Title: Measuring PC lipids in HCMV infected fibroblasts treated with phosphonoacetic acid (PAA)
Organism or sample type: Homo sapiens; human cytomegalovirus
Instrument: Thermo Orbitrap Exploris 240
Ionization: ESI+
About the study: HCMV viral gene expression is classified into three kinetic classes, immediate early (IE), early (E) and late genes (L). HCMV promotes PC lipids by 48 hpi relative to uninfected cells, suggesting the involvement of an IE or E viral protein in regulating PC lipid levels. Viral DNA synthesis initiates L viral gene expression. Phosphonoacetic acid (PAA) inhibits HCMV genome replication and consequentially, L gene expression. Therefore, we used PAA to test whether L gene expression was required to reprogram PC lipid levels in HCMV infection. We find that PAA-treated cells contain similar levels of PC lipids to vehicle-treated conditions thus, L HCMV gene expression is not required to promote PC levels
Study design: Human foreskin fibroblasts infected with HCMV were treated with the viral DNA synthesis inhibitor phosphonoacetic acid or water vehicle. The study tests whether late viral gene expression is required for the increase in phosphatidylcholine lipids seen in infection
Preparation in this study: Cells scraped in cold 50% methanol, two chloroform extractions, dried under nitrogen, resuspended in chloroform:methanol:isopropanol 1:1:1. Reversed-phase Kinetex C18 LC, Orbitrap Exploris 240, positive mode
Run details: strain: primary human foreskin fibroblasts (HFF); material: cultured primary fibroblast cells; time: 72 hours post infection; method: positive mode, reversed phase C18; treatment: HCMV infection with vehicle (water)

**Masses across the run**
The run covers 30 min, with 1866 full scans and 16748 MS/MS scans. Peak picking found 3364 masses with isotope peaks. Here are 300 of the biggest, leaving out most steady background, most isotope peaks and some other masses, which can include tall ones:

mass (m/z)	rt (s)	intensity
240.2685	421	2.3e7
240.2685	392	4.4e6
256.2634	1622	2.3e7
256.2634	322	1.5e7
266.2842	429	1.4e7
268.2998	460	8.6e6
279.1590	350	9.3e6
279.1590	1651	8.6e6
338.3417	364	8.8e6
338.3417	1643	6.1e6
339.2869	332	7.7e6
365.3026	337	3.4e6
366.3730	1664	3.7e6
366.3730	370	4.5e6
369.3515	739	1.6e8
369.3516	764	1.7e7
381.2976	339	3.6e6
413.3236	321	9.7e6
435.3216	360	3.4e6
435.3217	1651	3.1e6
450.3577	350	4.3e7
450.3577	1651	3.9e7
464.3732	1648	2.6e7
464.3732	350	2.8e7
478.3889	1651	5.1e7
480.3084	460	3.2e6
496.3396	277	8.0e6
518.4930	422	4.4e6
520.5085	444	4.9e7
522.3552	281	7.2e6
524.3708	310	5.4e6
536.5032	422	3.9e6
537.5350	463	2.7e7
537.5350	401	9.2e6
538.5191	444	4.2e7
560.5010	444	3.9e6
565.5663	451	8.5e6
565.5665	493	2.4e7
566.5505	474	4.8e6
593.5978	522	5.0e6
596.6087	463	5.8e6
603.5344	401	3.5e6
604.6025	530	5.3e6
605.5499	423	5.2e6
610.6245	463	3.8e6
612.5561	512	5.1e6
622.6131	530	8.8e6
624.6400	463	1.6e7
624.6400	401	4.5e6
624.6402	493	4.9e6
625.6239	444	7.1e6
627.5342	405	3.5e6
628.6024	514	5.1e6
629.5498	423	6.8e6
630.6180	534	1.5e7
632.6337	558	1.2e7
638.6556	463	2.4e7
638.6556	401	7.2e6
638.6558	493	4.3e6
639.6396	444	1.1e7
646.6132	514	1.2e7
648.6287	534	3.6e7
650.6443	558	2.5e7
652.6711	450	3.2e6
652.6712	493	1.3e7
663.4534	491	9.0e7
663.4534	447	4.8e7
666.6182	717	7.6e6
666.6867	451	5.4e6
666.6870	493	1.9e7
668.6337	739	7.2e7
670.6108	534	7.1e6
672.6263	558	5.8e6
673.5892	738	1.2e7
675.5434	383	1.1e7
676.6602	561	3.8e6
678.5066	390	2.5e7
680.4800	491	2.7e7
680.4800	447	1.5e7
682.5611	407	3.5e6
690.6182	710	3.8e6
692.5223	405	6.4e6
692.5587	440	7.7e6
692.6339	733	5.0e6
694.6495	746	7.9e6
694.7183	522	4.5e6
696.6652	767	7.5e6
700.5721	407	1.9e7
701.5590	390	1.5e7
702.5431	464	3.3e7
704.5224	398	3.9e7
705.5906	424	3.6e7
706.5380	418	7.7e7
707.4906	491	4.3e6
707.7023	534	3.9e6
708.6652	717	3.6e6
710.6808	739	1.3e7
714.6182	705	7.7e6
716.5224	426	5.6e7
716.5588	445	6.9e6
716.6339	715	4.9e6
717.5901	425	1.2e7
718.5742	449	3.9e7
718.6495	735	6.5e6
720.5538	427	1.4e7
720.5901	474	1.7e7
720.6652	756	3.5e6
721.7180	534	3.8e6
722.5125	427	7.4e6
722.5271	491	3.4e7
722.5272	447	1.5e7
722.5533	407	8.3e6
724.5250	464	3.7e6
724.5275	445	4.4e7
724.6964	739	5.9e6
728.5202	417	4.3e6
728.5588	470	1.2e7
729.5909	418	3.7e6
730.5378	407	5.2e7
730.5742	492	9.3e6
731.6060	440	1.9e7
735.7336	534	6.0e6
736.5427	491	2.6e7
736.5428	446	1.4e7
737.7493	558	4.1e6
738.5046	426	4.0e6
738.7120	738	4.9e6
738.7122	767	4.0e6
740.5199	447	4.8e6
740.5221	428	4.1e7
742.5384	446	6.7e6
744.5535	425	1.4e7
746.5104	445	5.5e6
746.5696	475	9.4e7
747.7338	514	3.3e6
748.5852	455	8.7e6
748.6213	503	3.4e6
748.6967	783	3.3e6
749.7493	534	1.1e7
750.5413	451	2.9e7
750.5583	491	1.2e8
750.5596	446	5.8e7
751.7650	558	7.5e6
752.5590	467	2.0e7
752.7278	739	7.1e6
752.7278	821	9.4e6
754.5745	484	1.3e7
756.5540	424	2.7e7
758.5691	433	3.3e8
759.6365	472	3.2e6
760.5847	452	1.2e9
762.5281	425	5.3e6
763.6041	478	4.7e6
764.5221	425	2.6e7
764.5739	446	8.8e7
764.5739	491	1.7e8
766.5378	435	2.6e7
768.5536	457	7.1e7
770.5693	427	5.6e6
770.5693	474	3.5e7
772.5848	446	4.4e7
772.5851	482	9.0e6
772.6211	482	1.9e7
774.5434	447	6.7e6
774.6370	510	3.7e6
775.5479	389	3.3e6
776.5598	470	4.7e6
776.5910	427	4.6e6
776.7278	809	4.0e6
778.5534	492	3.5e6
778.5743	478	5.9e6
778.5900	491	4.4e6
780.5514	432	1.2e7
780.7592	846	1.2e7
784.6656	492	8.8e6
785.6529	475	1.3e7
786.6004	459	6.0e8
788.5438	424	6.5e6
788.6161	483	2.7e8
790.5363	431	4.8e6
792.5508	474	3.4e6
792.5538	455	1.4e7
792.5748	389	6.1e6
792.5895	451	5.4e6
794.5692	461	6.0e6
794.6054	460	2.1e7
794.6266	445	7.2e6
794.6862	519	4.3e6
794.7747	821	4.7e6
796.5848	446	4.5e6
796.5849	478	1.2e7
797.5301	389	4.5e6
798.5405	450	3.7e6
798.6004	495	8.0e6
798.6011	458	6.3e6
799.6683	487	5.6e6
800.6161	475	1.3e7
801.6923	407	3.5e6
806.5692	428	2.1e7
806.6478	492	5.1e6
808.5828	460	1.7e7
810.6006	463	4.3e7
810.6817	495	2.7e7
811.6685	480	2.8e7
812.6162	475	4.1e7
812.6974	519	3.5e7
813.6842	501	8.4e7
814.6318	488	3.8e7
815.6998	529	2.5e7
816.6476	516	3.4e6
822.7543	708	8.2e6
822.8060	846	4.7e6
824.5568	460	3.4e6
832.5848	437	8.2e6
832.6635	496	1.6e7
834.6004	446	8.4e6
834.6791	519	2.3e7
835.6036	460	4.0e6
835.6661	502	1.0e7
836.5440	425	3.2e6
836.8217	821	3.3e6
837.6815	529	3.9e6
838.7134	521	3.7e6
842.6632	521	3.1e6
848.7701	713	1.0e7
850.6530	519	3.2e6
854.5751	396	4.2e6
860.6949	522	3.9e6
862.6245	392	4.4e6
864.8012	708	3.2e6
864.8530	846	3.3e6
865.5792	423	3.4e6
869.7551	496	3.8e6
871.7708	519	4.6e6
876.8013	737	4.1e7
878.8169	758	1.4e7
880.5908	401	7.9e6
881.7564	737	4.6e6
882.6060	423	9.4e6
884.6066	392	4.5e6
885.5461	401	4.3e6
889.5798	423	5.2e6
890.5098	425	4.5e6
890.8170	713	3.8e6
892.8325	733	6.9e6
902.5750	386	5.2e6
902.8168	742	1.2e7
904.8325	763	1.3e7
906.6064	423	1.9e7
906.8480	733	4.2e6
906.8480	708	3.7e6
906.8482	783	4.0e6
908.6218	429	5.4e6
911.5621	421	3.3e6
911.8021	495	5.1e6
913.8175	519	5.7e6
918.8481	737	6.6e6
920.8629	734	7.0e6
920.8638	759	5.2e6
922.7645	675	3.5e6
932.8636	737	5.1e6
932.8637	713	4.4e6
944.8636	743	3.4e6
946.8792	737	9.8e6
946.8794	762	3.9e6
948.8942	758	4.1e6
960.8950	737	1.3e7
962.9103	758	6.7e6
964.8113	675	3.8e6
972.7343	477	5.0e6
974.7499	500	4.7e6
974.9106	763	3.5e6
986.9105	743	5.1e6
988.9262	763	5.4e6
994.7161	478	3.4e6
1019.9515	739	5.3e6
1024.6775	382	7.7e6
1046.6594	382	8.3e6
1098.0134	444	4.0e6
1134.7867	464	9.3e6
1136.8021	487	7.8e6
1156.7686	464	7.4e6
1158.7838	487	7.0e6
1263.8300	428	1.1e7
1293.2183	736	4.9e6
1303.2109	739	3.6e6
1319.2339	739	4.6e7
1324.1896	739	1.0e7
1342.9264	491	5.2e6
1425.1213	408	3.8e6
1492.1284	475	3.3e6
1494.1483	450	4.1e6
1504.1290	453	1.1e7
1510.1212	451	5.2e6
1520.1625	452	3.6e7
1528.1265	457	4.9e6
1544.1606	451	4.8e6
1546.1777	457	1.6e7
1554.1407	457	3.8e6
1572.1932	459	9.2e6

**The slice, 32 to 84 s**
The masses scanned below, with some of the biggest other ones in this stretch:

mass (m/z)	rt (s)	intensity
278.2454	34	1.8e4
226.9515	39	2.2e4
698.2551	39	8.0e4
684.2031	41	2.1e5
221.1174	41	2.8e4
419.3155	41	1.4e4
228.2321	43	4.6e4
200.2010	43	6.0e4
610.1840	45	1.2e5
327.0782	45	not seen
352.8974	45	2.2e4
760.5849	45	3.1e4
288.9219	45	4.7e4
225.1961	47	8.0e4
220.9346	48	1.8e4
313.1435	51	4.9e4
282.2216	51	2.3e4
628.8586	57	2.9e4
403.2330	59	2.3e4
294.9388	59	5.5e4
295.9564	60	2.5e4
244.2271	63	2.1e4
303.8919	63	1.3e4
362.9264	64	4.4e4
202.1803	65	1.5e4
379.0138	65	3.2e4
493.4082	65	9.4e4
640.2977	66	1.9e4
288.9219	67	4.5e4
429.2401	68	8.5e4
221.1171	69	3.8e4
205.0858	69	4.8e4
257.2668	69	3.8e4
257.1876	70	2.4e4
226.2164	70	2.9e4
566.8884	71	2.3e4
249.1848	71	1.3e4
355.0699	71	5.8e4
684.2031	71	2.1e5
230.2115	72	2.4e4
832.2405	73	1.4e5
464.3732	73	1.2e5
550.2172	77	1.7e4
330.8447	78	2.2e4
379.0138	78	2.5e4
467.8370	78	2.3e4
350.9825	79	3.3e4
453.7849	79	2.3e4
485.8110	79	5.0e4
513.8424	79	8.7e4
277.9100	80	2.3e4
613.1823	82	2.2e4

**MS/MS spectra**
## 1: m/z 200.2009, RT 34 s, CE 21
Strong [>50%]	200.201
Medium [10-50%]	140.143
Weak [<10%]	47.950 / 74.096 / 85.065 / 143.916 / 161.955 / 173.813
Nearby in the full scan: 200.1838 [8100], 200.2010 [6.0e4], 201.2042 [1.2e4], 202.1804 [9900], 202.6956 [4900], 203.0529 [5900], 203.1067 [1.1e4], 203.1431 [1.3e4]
Peaks explained: 140.143 C9H18N+, 85.065 C5H9O+, 74.096 C4H12N+. The ion is C12H26NO+. Estimated probability 0.96.

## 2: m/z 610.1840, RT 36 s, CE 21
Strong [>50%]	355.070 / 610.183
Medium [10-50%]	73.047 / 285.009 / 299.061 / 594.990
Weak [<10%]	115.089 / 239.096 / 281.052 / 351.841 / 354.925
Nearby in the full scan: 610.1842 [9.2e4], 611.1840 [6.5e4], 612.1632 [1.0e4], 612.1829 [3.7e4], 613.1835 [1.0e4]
Reads as siloxane background ion. This scan alone may not settle the call. Estimated probability 0.93.

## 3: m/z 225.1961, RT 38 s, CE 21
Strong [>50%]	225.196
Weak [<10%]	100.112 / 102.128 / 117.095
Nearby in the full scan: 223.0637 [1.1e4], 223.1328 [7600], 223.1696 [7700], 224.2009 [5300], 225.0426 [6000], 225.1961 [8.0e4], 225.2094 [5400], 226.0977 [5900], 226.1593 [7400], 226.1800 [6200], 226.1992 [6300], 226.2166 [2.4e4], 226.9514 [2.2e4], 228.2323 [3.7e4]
Fragment formulas: 102.128 C6H16N+, 100.112 C6H14N+. C13H25N2O+; most likely C13H24N2O as [M+H]+. No structure assigned. Estimated probability 0.72.
Ranked candidates for C13H24N2O [M+H]+:
- Dicyclohexylurea, O=C(NC1CCCCC1)NC1CCCCC1 36%
- other 64%

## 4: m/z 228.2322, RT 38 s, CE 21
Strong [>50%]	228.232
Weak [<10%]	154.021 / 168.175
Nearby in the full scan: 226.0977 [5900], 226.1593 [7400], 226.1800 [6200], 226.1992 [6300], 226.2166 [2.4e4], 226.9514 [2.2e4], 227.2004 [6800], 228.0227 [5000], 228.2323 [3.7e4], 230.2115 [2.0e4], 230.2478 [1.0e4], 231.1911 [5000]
Ion formula probably C14H30NO+. This scan alone may not settle the call. Estimated probability 0.86.

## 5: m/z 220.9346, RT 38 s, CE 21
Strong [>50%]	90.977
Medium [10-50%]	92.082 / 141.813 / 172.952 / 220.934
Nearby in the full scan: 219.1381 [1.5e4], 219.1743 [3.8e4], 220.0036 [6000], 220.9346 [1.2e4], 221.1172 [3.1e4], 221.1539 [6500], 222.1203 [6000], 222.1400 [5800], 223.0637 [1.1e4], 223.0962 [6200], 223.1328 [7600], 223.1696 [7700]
Reads as inorganic or metal-containing ion. Estimated probability 0.65. The spectrum may be mixed.

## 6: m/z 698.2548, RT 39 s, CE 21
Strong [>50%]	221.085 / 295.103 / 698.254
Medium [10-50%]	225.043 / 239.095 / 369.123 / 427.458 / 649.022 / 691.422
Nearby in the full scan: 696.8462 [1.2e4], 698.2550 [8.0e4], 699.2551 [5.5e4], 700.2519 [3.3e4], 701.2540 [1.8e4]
Reads as siloxane background ion. This scan alone may not settle the call. Estimated probability 0.93.

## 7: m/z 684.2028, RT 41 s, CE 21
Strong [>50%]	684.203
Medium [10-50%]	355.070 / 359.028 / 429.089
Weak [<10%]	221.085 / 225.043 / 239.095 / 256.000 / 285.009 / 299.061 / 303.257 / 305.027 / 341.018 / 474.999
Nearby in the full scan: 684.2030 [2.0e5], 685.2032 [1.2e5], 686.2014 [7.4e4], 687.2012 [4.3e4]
Reads as siloxane background ion. Estimated probability 0.95.

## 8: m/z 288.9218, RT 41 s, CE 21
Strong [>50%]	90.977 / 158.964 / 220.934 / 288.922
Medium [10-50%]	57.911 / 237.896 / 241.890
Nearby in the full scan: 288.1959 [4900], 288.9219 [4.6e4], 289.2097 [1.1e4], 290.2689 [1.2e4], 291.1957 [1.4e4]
Reads as inorganic or metal-containing ion. This scan alone may not settle the call. Estimated probability 0.78.

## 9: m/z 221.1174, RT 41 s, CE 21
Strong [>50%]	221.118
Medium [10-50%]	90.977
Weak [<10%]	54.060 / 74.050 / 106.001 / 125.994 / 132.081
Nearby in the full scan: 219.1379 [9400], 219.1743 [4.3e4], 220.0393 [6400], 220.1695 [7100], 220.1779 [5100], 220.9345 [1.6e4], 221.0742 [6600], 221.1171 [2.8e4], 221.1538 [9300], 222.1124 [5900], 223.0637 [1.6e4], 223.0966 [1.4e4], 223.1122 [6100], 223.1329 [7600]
Ion formula probably C13H17O3+. This scan alone may not settle the call. The spectrum may be mixed.

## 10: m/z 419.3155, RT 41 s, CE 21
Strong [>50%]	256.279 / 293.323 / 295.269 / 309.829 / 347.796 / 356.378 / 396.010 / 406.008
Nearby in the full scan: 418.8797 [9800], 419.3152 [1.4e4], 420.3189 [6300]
Ion formula probably C26H43O4+. This scan alone may not settle the call. Some main peaks are unassigned, so the spectrum may be mixed.

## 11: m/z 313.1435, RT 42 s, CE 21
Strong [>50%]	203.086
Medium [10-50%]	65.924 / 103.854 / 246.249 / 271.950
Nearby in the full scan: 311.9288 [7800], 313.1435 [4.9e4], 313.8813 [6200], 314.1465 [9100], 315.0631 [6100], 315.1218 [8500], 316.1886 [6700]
Ion formula probably C19H21O4+. Estimated probability 0.82.

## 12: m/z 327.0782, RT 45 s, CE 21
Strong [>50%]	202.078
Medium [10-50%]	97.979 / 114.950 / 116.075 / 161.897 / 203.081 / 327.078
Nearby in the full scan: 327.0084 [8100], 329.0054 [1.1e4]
Formula candidates: C18H16O4P+, score 0.34.

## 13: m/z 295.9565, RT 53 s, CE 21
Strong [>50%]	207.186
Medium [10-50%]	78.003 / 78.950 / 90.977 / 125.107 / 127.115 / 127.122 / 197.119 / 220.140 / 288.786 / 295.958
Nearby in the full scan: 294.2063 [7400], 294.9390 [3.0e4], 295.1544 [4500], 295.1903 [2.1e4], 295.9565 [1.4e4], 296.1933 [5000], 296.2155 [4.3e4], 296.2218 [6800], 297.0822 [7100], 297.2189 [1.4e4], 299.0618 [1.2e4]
No confident match or formula. The spectrum may be mixed.

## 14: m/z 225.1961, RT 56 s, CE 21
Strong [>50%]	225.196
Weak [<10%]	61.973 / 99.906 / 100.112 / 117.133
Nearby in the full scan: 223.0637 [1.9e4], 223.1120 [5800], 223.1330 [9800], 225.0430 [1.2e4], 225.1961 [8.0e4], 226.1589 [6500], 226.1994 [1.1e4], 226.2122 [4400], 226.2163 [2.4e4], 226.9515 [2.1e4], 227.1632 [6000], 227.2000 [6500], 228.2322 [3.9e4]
The ion is C13H25N2O+. Estimated probability 0.92.
Ranked candidates for C13H24N2O [M+H]+:
- Dicyclohexylurea, O=C(NC1CCCCC1)NC1CCCCC1 36%
- other 64%

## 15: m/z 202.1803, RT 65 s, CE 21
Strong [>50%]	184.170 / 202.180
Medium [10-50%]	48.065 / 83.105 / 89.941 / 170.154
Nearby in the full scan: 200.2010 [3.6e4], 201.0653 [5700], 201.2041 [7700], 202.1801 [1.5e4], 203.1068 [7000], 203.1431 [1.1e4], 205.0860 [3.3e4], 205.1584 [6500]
Neutral losses: H2O to 184.170, CH4O to 170.154. C11H24NO2+; most likely C11H23NO2 as [M+H]+. No structure assigned. Estimated probability 0.74.
Ranked candidates for C11H23NO2 [M+H]+:
- 11-aminoundecanoicacid, NCCCCCCCCCCC(=O)O 30%
- other 70%

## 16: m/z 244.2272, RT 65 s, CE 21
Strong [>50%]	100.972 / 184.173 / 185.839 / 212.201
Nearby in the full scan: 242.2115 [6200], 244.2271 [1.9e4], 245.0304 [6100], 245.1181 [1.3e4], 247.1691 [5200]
Neutral losses: CH4O to 212.201. The ion is C14H30NO2+. Some main peaks are unassigned, so the spectrum may be mixed.

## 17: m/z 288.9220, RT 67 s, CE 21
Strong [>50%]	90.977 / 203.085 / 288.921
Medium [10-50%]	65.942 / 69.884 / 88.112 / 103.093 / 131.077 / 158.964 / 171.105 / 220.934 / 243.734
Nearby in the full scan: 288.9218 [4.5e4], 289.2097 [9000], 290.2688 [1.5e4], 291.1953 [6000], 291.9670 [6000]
Reads as inorganic or metal-containing ion. Estimated probability 0.80.

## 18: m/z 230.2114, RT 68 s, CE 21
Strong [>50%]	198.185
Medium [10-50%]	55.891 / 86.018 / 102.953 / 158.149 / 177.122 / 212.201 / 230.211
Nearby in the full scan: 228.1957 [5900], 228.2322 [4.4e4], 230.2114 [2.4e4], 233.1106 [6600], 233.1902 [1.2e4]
Neutral losses: H2O to 212.201, CH4O to 198.185. Fragment formulas: 212.201 C13H26NO+, 198.185 C12H24NO+. Ion formula probably C13H28NO2+. Estimated probability 0.87.

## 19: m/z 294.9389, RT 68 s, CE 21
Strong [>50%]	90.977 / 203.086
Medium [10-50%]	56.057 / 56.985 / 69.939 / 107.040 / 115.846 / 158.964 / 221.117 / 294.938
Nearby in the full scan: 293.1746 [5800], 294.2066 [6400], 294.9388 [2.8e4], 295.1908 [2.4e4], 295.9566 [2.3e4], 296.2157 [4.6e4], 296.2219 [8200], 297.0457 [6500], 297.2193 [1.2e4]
Reads as salt cluster ion. Estimated probability 0.96.

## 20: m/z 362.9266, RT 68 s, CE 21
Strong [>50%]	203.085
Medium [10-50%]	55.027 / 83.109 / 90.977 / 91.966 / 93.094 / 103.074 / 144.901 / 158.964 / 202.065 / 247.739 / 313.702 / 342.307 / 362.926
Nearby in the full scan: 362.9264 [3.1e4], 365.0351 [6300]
Reads as salt cluster ion. This scan alone may not settle the call. Estimated probability 0.86.

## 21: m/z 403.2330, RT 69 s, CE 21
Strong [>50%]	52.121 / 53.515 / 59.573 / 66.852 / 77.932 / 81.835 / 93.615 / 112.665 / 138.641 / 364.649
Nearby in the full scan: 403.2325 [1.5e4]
Ion formula probably C20H35O8+. This scan alone may not settle the call. Some main peaks are unassigned, so the spectrum may be mixed.

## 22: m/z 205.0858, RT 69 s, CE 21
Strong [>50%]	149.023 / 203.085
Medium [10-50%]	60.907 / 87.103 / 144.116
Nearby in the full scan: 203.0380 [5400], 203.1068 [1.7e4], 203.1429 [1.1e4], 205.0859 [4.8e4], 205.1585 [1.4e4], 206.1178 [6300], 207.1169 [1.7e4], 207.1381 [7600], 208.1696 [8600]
Neutral losses: C4H8 to 149.023. Ion formula probably C12H13O3+.

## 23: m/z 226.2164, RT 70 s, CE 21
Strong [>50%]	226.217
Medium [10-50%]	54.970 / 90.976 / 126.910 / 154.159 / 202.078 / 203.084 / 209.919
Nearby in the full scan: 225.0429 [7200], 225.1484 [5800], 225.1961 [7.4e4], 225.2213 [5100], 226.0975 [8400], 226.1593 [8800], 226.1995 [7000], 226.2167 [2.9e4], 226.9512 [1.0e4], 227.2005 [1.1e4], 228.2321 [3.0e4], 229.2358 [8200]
Ion formula probably C14H28NO+. This scan alone may not settle the call.

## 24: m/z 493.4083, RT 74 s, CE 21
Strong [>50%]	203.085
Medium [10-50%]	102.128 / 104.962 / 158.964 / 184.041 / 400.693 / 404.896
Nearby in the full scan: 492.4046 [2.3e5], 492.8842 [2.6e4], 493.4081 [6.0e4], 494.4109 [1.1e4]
Ion formula probably C30H54NO4+. What was isolated is the M+1 isotope of that ion.

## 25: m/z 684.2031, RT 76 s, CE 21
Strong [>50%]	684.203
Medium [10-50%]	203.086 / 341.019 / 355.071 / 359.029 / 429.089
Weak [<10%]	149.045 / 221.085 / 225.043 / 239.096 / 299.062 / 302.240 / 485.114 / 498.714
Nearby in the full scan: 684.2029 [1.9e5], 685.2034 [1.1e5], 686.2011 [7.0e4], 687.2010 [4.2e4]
Reads as siloxane background ion. Estimated probability 0.95.

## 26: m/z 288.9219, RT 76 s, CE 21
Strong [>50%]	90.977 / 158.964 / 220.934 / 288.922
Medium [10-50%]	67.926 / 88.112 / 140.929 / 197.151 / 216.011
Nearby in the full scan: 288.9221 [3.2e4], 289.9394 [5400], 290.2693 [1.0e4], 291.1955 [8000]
Reads as inorganic or metal-containing ion. Estimated probability 0.80.

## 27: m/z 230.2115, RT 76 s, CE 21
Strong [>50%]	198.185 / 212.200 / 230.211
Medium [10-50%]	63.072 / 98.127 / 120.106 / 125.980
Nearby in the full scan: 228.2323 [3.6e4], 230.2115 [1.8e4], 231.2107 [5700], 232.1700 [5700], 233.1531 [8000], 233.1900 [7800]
Neutral losses: H2O to 212.200, CH4O to 198.185. Assigned product ions: 212.200 C13H26NO+, 198.185 C12H24NO+. C13H28NO2+; most likely C13H27NO2 as [M+H]+. No structure assigned. Estimated probability 0.88.

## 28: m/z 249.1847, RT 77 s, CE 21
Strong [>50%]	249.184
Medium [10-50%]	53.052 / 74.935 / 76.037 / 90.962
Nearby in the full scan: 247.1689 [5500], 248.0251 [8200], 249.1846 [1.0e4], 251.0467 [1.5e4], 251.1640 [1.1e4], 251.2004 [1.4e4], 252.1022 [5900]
Ion formula probably C16H25O2+.

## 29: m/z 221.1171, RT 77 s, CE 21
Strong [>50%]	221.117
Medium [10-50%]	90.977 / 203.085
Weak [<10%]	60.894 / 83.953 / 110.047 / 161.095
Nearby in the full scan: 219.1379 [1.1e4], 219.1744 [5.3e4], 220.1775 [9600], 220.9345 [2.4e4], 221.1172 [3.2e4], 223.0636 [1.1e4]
Neutral losses: C2H4O2 to 161.095. Ion formula probably C13H17O3+. Possibly formed in the source.

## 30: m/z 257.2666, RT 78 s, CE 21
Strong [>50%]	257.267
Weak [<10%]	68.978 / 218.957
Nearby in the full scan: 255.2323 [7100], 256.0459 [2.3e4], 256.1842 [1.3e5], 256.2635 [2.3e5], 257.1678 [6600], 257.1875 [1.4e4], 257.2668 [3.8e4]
Reads as inorganic or metal-containing ion. This scan alone may not settle the call. Estimated probability 0.78.

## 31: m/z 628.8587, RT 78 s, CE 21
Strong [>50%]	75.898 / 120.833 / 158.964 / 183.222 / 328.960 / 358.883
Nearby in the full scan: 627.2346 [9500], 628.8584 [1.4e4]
Reads as inorganic or metal-containing ion. Estimated probability 0.65.

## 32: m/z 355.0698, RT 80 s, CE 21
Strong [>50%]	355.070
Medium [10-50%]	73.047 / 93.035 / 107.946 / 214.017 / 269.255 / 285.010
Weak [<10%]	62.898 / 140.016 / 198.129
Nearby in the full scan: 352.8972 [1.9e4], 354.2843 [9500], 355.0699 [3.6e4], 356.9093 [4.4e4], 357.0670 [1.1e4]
Reads as siloxane background ion. This scan alone may not settle the call. Estimated probability 0.93.

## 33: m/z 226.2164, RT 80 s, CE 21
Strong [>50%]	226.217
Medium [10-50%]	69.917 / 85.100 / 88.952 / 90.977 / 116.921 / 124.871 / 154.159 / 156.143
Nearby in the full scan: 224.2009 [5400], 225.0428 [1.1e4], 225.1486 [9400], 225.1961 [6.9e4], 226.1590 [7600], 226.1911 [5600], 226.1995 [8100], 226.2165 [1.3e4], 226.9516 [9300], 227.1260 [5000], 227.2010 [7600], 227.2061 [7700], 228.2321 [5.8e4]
Ion formula probably C14H28NO+. This scan alone may not settle the call. The spectrum may be mixed.

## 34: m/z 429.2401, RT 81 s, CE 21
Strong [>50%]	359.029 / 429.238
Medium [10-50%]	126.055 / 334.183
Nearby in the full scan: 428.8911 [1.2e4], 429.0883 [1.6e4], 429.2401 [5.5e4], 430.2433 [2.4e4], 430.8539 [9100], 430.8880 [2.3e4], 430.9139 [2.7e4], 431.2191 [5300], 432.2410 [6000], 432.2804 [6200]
Reads as siloxane background ion. This scan alone may not settle the call. Estimated probability 0.93.

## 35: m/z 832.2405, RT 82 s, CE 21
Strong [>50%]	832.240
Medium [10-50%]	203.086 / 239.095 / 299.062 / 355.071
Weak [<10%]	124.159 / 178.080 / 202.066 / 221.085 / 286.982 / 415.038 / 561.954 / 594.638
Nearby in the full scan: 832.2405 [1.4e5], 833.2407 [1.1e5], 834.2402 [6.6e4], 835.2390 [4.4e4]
Reads as siloxane background ion. Estimated probability 0.95.

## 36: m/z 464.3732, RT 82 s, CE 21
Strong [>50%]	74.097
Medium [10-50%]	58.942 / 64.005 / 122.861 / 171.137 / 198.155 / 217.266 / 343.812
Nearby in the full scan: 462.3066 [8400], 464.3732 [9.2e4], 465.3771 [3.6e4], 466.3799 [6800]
Assigned ions: 171.137 C10H19O2+, 74.097 C4H12N+. Ion formula probably C28H50NO4+. Some main peaks are unassigned, so the spectrum may be mixed.

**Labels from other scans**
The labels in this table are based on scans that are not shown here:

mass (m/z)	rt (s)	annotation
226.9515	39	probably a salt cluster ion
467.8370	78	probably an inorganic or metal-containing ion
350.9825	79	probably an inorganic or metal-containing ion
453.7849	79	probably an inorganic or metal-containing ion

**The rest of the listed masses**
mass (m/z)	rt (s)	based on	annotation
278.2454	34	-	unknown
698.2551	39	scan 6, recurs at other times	probably a siloxane background ion (perhaps background, or a peak's tail)
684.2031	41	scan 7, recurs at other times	probably a siloxane background ion (perhaps background, or a peak's tail)
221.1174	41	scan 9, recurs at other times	tentatively C13H17O3+ (the spectrum may be mixed) (perhaps background, or a peak's tail)
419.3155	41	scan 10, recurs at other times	tentatively C26H43O4+ (the spectrum may be mixed) (perhaps background, or a peak's tail)
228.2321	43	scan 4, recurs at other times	tentatively C14H30NO+ (perhaps background, or a peak's tail)
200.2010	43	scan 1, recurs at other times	C12H26NO+ (perhaps background, or a peak's tail)
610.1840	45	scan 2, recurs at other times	probably a siloxane background ion (perhaps background, or a peak's tail)
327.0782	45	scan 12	unknown
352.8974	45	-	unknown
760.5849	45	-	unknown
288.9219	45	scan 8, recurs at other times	probably an inorganic or metal-containing ion (perhaps background, or a peak's tail)
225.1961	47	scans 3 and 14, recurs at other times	probably C13H24N2O [M+H]+ (perhaps background, or a peak's tail)
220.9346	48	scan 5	probably an inorganic or metal-containing ion
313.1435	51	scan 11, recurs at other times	tentatively C19H21O4+ (perhaps background, or a peak's tail)
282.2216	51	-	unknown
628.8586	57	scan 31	probably an inorganic or metal-containing ion
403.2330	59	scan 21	tentatively C20H35O8+ (the spectrum may be mixed)
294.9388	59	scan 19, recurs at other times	probably a salt cluster ion (perhaps background, or a peak's tail)
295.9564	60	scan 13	unknown
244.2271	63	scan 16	probably C14H30NO2+ (the spectrum may be mixed)
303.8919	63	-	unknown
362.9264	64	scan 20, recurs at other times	probably a salt cluster ion (perhaps background, or a peak's tail)
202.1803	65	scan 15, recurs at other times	probably C11H23NO2 [M+H]+ (perhaps background, or a peak's tail)
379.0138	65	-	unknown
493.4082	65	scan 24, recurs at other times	perhaps an isotope peak of C30H54NO4+ (perhaps background, or a peak's tail)
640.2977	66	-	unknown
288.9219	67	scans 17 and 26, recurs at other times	probably an inorganic or metal-containing ion (perhaps background, or a peak's tail)
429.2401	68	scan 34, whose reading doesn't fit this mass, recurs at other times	unknown (perhaps background, or a peak's tail)
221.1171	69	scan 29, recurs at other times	tentatively C13H17O3+ (perhaps background, or a peak's tail)
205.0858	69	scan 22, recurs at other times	tentatively C12H13O3+ (perhaps background, or a peak's tail)
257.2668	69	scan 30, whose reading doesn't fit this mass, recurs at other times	unknown (perhaps background, or a peak's tail)
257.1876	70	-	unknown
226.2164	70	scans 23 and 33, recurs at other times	tentatively C14H28NO+ (perhaps background, or a peak's tail)
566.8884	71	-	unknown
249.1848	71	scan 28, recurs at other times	tentatively C16H25O2+ (perhaps background, or a peak's tail)
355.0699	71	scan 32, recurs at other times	probably a siloxane background ion (perhaps background, or a peak's tail)
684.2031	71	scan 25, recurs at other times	probably a siloxane background ion (perhaps background, or a peak's tail)
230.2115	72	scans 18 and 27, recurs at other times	probably C13H27NO2 [M+H]+ (perhaps background, or a peak's tail)
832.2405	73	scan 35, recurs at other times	probably a siloxane background ion (perhaps background, or a peak's tail)
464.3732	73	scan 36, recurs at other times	tentatively C28H50NO4+ (the spectrum may be mixed) (perhaps background, or a peak's tail)
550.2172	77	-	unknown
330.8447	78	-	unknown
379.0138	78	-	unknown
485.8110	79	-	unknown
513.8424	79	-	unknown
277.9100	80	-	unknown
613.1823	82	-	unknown